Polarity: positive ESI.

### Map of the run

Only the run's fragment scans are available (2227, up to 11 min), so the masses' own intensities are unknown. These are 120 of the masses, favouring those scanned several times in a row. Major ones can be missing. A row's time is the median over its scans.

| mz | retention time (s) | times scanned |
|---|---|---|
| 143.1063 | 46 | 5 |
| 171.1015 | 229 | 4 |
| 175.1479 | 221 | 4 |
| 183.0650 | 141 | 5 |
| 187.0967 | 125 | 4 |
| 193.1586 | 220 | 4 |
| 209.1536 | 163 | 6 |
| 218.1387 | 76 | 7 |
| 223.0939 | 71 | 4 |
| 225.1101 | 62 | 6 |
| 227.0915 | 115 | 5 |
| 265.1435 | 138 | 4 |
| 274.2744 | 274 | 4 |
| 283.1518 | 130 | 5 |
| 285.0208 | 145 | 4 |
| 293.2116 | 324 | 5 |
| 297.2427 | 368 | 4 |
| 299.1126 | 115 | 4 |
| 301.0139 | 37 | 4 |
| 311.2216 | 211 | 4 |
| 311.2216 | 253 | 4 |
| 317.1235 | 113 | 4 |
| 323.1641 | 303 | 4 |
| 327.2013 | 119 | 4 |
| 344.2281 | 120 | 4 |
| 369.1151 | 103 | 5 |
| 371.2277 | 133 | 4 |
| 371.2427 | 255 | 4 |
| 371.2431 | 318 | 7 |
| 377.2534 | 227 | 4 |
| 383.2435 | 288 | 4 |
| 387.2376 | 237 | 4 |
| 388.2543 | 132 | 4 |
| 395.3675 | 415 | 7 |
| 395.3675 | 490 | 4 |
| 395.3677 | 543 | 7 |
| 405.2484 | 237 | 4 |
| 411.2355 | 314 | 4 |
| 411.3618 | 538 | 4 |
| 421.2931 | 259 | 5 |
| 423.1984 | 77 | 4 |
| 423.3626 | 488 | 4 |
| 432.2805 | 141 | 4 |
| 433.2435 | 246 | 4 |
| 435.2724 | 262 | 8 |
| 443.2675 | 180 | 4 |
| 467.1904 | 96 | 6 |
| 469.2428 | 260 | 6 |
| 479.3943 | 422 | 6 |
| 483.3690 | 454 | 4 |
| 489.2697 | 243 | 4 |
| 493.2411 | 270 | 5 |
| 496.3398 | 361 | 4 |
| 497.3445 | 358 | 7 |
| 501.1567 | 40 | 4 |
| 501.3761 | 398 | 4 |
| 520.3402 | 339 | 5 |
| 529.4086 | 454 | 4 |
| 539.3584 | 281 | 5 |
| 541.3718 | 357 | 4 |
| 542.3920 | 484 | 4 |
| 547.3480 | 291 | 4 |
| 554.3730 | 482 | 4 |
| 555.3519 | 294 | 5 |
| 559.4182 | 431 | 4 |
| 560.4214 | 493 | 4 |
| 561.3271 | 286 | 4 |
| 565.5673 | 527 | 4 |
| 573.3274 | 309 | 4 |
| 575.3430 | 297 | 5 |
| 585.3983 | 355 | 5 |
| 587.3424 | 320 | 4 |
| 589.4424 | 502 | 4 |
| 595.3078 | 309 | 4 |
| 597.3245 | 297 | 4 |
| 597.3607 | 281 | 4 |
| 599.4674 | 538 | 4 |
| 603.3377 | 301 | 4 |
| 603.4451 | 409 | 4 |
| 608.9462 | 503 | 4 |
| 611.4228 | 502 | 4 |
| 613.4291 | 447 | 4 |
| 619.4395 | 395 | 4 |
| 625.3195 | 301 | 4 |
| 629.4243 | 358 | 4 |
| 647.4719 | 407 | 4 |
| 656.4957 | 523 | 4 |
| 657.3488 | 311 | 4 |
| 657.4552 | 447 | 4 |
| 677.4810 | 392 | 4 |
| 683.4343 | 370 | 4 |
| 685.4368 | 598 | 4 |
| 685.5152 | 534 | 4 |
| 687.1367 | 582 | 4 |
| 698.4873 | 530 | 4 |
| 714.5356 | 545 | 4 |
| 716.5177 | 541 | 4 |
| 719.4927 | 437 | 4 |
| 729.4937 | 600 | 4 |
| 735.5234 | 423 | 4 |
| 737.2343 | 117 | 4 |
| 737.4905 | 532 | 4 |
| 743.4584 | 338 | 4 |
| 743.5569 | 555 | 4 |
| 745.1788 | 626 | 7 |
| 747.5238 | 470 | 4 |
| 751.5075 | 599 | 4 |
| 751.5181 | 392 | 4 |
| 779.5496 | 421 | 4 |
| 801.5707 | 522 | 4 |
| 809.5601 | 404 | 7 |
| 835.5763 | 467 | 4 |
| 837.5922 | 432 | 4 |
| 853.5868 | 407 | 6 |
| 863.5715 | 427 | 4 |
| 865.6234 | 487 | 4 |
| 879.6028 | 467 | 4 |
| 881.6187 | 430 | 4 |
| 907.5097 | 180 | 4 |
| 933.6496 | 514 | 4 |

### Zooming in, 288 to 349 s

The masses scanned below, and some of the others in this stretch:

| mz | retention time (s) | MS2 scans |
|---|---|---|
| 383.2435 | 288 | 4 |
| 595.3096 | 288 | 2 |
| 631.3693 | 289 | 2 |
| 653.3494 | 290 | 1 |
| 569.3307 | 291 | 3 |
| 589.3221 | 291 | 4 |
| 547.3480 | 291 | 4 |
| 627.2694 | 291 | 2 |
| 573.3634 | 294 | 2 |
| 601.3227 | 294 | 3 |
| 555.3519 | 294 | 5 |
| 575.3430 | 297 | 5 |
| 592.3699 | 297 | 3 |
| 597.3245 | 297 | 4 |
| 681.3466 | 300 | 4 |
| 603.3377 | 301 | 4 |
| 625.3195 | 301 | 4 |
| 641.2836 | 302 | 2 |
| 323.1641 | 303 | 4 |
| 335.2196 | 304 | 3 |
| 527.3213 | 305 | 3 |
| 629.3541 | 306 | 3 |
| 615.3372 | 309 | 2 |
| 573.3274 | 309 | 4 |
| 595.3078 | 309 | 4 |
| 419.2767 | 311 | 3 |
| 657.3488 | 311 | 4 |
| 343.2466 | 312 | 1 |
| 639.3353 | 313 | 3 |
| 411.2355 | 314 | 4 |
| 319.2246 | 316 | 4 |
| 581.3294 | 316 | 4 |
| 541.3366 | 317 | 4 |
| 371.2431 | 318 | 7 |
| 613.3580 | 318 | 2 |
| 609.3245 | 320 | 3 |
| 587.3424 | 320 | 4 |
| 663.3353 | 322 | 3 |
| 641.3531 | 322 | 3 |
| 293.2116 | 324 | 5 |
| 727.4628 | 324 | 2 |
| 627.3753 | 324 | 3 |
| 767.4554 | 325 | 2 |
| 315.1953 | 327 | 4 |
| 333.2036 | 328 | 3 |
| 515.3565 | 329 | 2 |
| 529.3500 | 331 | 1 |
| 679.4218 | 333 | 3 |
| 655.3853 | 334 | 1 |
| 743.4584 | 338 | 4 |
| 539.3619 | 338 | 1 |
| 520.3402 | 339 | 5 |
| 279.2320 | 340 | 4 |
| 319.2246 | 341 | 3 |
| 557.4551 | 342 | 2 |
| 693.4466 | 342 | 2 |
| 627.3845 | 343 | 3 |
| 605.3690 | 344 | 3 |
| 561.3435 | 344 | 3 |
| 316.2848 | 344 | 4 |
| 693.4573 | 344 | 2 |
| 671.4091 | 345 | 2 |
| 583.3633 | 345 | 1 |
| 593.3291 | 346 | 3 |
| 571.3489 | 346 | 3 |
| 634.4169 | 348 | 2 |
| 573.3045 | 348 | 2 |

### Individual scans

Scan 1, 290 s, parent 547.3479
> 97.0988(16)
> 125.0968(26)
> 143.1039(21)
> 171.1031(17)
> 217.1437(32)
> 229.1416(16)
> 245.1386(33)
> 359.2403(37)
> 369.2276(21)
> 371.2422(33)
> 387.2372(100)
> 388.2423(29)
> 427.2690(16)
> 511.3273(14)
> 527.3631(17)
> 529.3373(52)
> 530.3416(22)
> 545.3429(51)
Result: Neutral losses: H2O to 529.3373.

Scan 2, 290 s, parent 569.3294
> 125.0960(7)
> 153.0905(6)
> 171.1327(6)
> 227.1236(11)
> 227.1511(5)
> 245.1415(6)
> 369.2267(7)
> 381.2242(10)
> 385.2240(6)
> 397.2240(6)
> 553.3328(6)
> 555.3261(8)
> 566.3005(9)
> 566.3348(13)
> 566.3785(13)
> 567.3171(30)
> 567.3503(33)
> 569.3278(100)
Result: Ion formula probably C30H49O10+. This scan alone may not settle the call.

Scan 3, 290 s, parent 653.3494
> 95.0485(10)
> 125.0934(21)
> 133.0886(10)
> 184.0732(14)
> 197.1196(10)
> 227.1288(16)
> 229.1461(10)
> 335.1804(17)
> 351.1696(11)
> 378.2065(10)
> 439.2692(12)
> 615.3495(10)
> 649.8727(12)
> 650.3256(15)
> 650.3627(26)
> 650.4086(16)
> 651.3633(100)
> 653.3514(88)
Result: Ion formula probably C32H54NaO12+. This ion alone may not settle the call.

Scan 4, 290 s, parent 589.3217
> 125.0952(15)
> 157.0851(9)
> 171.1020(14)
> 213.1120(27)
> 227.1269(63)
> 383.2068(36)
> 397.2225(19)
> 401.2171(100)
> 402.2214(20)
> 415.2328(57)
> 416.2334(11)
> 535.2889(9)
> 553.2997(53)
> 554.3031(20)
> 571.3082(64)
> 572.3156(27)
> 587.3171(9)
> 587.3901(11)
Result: Ion formula probably C29H49O12+.
Assigned peaks:
  125.0952 C8H13O+
  157.0851 C8H13O3+
  171.1020 C9H15O3+
  213.1120 C11H17O4+
  227.1269 C12H19O4+
  383.2068 C20H31O7+
  397.2225 C21H33O7+
  401.2171 C20H33O8+
  415.2328 C21H35O8+
  535.2889 C29H43O9+ loss of 3 H2O
  553.2997 C29H45O10+ loss of 2 H2O
  571.3082 C29H47O11+ loss of H2O
  572.3156 C29H48O11+•

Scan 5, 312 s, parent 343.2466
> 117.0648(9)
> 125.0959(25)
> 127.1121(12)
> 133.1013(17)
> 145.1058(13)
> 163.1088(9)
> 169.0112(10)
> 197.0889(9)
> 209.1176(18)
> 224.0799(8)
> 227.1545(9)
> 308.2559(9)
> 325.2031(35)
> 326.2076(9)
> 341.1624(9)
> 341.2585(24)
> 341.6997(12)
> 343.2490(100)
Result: Ion formula probably C19H35O5+. This scan alone may not settle the call.

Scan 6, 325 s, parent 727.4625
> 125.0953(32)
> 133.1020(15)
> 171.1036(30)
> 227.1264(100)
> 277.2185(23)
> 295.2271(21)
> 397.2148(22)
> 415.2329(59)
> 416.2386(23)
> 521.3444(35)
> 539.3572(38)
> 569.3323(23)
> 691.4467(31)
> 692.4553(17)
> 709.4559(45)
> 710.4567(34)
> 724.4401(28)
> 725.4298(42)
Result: Ion formula probably C39H67O12+.

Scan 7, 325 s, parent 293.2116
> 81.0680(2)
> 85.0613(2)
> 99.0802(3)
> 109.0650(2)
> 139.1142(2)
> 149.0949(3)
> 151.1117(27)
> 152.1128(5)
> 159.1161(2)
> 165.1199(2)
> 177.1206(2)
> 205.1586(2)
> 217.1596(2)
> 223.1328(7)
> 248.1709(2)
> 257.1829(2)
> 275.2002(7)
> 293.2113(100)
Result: The ion is C18H29O3+.
Assigned peaks:
  99.0802 C6H11O+
  109.0650 C7H9O+
  149.0949 C10H13O+
  151.1117 C10H15O+
  159.1161 C12H15+
  205.1586 C14H21O+ loss of C4H8O2
  223.1328 C13H19O3+ loss of C5H10
  275.2002 C18H27O2+ loss of H2O
  293.2113 C18H29O3+ precursor
Candidates for C18H28O3 [M+H]+, with the chance of each:
  12,13(S)-EOTrE, CCC=CCC1OC1=CC=CCCCCCCCC(=O)O, p=0.10
  Mueggelone, CCC=CCC1OC1C=CC1CCCCCCCC(=O)O1, p=0.07
  other, p=0.83

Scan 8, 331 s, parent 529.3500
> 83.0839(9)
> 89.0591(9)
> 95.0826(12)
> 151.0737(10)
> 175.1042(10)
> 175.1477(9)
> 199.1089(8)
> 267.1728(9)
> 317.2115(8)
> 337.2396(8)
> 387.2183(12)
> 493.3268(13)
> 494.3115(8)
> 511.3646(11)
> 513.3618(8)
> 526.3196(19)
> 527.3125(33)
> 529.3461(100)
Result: Neutral losses: H2O + NH3 to 494.3115, 2 H2O to 493.3268. Small ions: 89.0591 C4H9O2+. Commonly read as 89.0591 (polyethylene glycol unit), though other structures fit.

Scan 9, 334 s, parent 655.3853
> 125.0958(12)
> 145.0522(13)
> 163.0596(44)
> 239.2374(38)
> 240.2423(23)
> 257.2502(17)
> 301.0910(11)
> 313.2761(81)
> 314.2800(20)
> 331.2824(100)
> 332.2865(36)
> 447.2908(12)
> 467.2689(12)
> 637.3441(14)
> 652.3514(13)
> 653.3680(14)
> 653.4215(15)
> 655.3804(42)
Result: Small ions: 163.0596 C6H11O5+, 125.0958 C8H13O+. Commonly read as 163.0596 (hexose oxonium), though other structures fit.

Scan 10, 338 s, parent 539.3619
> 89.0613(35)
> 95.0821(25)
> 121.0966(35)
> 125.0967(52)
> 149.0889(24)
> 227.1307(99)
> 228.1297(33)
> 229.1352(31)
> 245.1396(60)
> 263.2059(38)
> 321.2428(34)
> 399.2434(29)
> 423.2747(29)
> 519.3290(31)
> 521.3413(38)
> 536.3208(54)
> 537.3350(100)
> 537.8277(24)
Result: Small ions: 121.0966 C4H13N2O2+.

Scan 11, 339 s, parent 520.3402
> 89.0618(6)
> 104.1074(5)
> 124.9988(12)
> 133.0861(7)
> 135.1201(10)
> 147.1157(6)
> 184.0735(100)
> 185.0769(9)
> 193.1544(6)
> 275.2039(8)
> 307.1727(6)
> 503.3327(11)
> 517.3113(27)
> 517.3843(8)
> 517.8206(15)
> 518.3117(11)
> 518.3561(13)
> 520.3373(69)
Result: Fragments are those of a lysophosphatidylcholine. Mass fits LPC 18:2, C26H50NO7P, as [M+H]+. Double-bond position and branching are not determined.
Assigned peaks:
  104.1074 C5H14NO+
  124.9988 C2H6O4P+
  147.1157 C11H15+
  184.0735 C5H15NO4P+
  520.3373 C26H51NO7P+ precursor

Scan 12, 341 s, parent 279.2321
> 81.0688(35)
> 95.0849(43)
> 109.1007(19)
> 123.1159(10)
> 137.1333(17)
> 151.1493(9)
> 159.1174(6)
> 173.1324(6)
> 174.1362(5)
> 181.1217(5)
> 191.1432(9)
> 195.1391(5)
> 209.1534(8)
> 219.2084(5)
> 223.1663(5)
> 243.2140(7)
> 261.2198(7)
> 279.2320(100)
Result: The ion is C18H31O2+. This scan alone may not settle the call.
Assigned peaks:
  81.0688 C6H9+
  95.0849 C7H11+
  109.1007 C8H13+
  123.1159 C9H15+
  181.1217 C11H17O2+ loss of C7H14
  191.1432 C13H19O+ loss of C5H12O
  209.1534 C13H21O2+ loss of C5H10
  261.2198 C18H29O+ loss of H2O
  279.2320 C18H31O2+ precursor

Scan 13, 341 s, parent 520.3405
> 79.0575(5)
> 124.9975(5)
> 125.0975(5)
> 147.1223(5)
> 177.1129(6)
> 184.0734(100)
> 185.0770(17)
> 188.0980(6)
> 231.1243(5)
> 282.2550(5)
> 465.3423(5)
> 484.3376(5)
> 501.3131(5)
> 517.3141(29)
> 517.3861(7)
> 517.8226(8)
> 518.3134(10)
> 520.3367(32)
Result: A weak lead: LPC 18:2, C26H50NO7P, [M+H]+.
Assigned peaks:
  184.0734 C5H15NO4P+
  520.3367 C26H51NO7P+ precursor

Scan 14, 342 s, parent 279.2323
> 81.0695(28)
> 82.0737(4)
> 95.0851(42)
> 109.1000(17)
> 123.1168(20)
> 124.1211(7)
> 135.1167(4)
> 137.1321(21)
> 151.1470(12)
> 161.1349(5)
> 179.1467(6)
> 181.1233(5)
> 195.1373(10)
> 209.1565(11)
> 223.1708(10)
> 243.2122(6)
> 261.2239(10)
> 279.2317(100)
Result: Ion formula probably C18H31O2+. This scan alone may not settle the call.
Assigned peaks:
  81.0695 C6H9+
  95.0851 C7H11+
  109.1000 C8H13+
  123.1168 C9H15+
  135.1167 C10H15+
  137.1321 C10H17+
  151.1470 C11H19+
  195.1373 C12H19O2+ loss of C6H12
  279.2317 C18H31O2+ precursor

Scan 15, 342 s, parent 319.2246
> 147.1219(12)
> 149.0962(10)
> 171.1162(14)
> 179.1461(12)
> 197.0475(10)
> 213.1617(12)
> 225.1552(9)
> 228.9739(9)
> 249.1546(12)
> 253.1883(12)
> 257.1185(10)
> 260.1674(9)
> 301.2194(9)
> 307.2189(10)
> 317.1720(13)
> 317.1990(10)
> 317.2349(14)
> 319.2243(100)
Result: Ion formula probably C18H32NaO3+. This scan alone may not settle the call.

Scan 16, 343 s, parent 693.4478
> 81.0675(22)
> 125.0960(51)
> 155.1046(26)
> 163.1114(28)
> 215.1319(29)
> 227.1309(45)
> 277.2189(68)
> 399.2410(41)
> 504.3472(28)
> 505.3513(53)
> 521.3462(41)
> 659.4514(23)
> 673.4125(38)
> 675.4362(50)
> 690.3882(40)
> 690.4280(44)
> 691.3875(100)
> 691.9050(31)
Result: Neutral losses: H2O to 675.4362. Small ions: 163.1114 C11H15O+, 125.0960 C8H13O+.

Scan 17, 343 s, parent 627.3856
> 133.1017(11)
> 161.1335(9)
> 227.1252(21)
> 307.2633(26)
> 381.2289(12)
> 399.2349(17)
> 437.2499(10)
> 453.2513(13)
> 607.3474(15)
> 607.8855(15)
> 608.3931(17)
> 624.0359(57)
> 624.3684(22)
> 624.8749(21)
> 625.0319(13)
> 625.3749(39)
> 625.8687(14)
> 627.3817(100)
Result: Ion formula probably C35H56NaO8+. This scan alone may not settle the call.

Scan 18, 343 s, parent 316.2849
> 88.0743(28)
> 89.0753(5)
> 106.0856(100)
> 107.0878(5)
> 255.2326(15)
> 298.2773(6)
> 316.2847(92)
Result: Likely formula C18H37NO3 ([M+H]+, ion C18H38NO3+). This scan alone may not settle the call.
Assigned peaks:
  106.0856 C4H12NO2+
  316.2847 C18H38NO3+ precursor
Candidates for C18H37NO3 [M+H]+, with the chance of each:
  N,N-bis(2-hydroxyethyl)tetradecanamide, CCCCCCCCCCCCCC(=O)N(CCO)CCO, p=0.39
  other, p=0.61

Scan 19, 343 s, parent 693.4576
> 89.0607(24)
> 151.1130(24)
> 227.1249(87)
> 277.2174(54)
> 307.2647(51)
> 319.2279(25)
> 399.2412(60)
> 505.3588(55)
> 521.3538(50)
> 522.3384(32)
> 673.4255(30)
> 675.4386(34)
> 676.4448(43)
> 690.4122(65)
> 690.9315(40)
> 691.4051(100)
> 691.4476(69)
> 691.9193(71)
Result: No confident match or formula.

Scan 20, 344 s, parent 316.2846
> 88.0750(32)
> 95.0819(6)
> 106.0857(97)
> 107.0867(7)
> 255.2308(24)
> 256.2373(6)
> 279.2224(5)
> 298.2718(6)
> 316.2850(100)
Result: [M+H]+ of C18H37NO3; a weak lead is N,N-bis(2-hydroxyethyl)tetradecanamide, CCCCCCCCCCCCCC(=O)N(CCO)CCO or something close to it. This scan alone may not settle the call.
Assigned peaks:
  88.0750 C4H10NO+
  106.0857 C4H12NO2+
  255.2308 C16H31O2+ loss of C2H7NO
  316.2850 C18H38NO3+ precursor

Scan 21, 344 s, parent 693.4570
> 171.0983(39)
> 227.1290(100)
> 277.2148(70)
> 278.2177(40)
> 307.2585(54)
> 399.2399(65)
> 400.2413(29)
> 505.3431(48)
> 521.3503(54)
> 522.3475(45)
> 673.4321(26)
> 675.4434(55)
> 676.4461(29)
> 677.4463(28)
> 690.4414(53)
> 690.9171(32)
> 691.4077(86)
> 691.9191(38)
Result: Neutral losses: H2O to 675.4434.

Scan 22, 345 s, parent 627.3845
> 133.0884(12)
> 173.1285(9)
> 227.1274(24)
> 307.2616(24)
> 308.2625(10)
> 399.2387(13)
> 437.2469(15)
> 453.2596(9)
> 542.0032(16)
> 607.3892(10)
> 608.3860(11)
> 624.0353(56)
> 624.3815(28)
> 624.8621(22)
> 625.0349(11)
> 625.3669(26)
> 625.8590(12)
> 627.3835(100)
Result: Ion formula probably C35H56NaO8+. This scan alone may not settle the call.

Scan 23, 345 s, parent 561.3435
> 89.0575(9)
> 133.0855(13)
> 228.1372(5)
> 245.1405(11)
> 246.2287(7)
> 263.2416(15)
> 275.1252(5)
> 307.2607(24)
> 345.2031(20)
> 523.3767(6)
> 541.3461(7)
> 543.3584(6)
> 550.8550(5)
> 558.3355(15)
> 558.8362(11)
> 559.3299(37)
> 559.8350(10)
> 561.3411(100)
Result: Ion formula probably C32H49O8+. This scan alone may not settle the call.

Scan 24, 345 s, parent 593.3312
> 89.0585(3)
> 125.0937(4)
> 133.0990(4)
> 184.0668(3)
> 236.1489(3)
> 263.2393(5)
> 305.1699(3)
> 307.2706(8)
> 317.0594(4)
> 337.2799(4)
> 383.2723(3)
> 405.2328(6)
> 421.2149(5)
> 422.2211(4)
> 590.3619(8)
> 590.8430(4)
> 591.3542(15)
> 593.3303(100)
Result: Ion formula probably C30H50NaO10+. This ion alone may not settle the call.

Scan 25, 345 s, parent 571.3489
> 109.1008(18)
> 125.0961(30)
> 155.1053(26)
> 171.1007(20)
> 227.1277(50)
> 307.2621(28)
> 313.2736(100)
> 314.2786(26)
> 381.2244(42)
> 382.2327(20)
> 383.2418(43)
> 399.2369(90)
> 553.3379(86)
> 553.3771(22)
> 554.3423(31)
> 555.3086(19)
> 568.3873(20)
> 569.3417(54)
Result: Ion formula probably C30H51O10+. This scan alone may not settle the call.
Assigned peaks:
  109.1008 C8H13+
  125.0961 C8H13O+
  155.1053 C9H15O2+
  171.1007 C9H15O3+
  227.1277 C12H19O4+
  307.2621 C20H35O2+
  313.2736 C19H37O3+
  382.2327 C21H34O6+•
  383.2418 C21H35O6+
  399.2369 C21H35O7+
  553.3379 C30H49O9+ loss of H2O

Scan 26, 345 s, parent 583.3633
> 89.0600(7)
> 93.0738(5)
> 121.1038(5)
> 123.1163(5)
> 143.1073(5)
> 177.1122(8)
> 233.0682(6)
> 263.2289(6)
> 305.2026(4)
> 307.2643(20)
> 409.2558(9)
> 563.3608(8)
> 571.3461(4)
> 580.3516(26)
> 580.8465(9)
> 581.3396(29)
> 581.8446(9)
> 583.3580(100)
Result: Small ions: 123.1163 C9H15+, 89.0600 C4H9O2+. Commonly read as 89.0600 (polyethylene glycol unit), though other structures fit.

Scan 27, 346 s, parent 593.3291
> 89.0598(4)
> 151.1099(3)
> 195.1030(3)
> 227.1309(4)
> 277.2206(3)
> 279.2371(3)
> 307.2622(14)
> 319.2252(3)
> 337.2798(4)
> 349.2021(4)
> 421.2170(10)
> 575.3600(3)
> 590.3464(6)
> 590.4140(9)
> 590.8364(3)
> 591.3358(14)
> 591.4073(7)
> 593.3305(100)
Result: Ion formula probably C30H50NaO10+. This ion alone may not settle the call.

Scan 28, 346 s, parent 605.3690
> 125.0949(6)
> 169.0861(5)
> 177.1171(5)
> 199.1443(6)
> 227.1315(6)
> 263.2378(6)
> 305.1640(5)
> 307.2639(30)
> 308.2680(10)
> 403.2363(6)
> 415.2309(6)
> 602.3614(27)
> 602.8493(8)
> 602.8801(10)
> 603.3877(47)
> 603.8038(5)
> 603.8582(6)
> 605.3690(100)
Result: Ion formula probably C34H53O9+. This scan alone may not settle the call.

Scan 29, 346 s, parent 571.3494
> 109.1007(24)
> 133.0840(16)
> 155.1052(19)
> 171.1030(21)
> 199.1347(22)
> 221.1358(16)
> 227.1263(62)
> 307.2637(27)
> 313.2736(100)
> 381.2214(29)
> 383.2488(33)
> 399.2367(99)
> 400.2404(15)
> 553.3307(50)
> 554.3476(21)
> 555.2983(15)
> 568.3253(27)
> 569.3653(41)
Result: Ion formula probably C30H51O10+. This scan alone may not settle the call.

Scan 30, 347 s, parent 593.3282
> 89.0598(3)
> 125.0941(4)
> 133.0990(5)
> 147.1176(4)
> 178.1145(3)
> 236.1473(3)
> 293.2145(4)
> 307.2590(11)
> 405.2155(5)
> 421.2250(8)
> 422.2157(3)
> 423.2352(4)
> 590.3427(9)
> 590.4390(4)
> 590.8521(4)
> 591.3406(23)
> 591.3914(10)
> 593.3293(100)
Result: Ion formula probably C30H50NaO10+. This ion alone may not settle the call.

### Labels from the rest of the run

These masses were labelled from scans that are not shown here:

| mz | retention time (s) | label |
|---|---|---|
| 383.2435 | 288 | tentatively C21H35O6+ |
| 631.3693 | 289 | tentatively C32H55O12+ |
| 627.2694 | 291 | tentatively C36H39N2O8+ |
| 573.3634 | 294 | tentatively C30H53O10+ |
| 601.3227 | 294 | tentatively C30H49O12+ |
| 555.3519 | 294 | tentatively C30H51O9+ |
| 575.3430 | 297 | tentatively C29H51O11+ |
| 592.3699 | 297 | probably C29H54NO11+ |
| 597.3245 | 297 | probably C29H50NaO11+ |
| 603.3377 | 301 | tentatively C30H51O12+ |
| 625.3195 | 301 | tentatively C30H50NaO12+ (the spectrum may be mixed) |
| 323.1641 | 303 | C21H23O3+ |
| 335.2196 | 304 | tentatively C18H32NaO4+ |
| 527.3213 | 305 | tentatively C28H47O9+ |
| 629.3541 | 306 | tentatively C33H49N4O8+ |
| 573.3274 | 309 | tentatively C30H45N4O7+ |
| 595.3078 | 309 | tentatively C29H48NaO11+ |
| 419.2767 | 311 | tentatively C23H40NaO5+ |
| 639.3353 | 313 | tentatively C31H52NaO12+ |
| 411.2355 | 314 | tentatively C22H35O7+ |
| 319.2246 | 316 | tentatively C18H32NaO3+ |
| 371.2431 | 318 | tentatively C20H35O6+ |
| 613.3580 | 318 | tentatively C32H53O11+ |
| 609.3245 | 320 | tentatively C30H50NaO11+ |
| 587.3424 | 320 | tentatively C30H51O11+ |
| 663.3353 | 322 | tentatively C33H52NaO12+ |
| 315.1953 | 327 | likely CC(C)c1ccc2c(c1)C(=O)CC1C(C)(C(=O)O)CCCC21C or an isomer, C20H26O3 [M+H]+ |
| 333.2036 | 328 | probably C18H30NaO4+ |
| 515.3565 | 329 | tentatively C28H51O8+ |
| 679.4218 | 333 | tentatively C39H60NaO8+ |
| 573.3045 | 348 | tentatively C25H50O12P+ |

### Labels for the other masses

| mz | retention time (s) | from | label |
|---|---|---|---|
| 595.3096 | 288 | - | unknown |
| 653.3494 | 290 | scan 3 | tentatively C32H54NaO12+ |
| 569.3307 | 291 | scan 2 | tentatively C30H49O10+ |
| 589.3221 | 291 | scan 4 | tentatively C29H49O12+ |
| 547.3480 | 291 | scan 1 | unknown |
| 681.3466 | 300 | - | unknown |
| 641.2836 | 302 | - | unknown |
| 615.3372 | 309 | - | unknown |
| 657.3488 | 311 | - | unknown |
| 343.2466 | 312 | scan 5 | tentatively C19H35O5+ |
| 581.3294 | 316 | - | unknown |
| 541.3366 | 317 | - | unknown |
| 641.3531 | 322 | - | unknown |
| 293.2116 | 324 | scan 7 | C18H29O3+ |
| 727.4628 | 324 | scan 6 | tentatively C39H67O12+ |
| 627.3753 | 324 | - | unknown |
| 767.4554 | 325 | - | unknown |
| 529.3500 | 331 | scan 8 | unknown |
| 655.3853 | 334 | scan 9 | unknown |
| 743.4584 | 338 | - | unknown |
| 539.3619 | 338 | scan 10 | unknown |
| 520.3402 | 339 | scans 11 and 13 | LPC 18:2, C26H50NO7P [M+H]+ |
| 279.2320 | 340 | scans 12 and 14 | probably C18H31O2+ |
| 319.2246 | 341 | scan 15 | tentatively C18H32NaO3+ |
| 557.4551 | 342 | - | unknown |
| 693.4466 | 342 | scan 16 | unknown |
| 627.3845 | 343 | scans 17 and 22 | tentatively C35H56NaO8+ |
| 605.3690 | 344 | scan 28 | tentatively C34H53O9+ |
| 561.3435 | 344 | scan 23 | tentatively C32H49O8+ |
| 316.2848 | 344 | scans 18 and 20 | tentatively N,N-bis(2-hydroxyethyl)tetradecanamide or an isomer, C18H37NO3 [M+H]+, usually a lab contaminant |
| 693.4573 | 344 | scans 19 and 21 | unknown |
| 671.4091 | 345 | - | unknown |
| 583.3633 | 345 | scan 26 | unknown |
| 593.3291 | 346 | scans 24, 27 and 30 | tentatively C30H50NaO10+ |
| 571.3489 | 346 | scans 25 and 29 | tentatively C30H51O10+ |
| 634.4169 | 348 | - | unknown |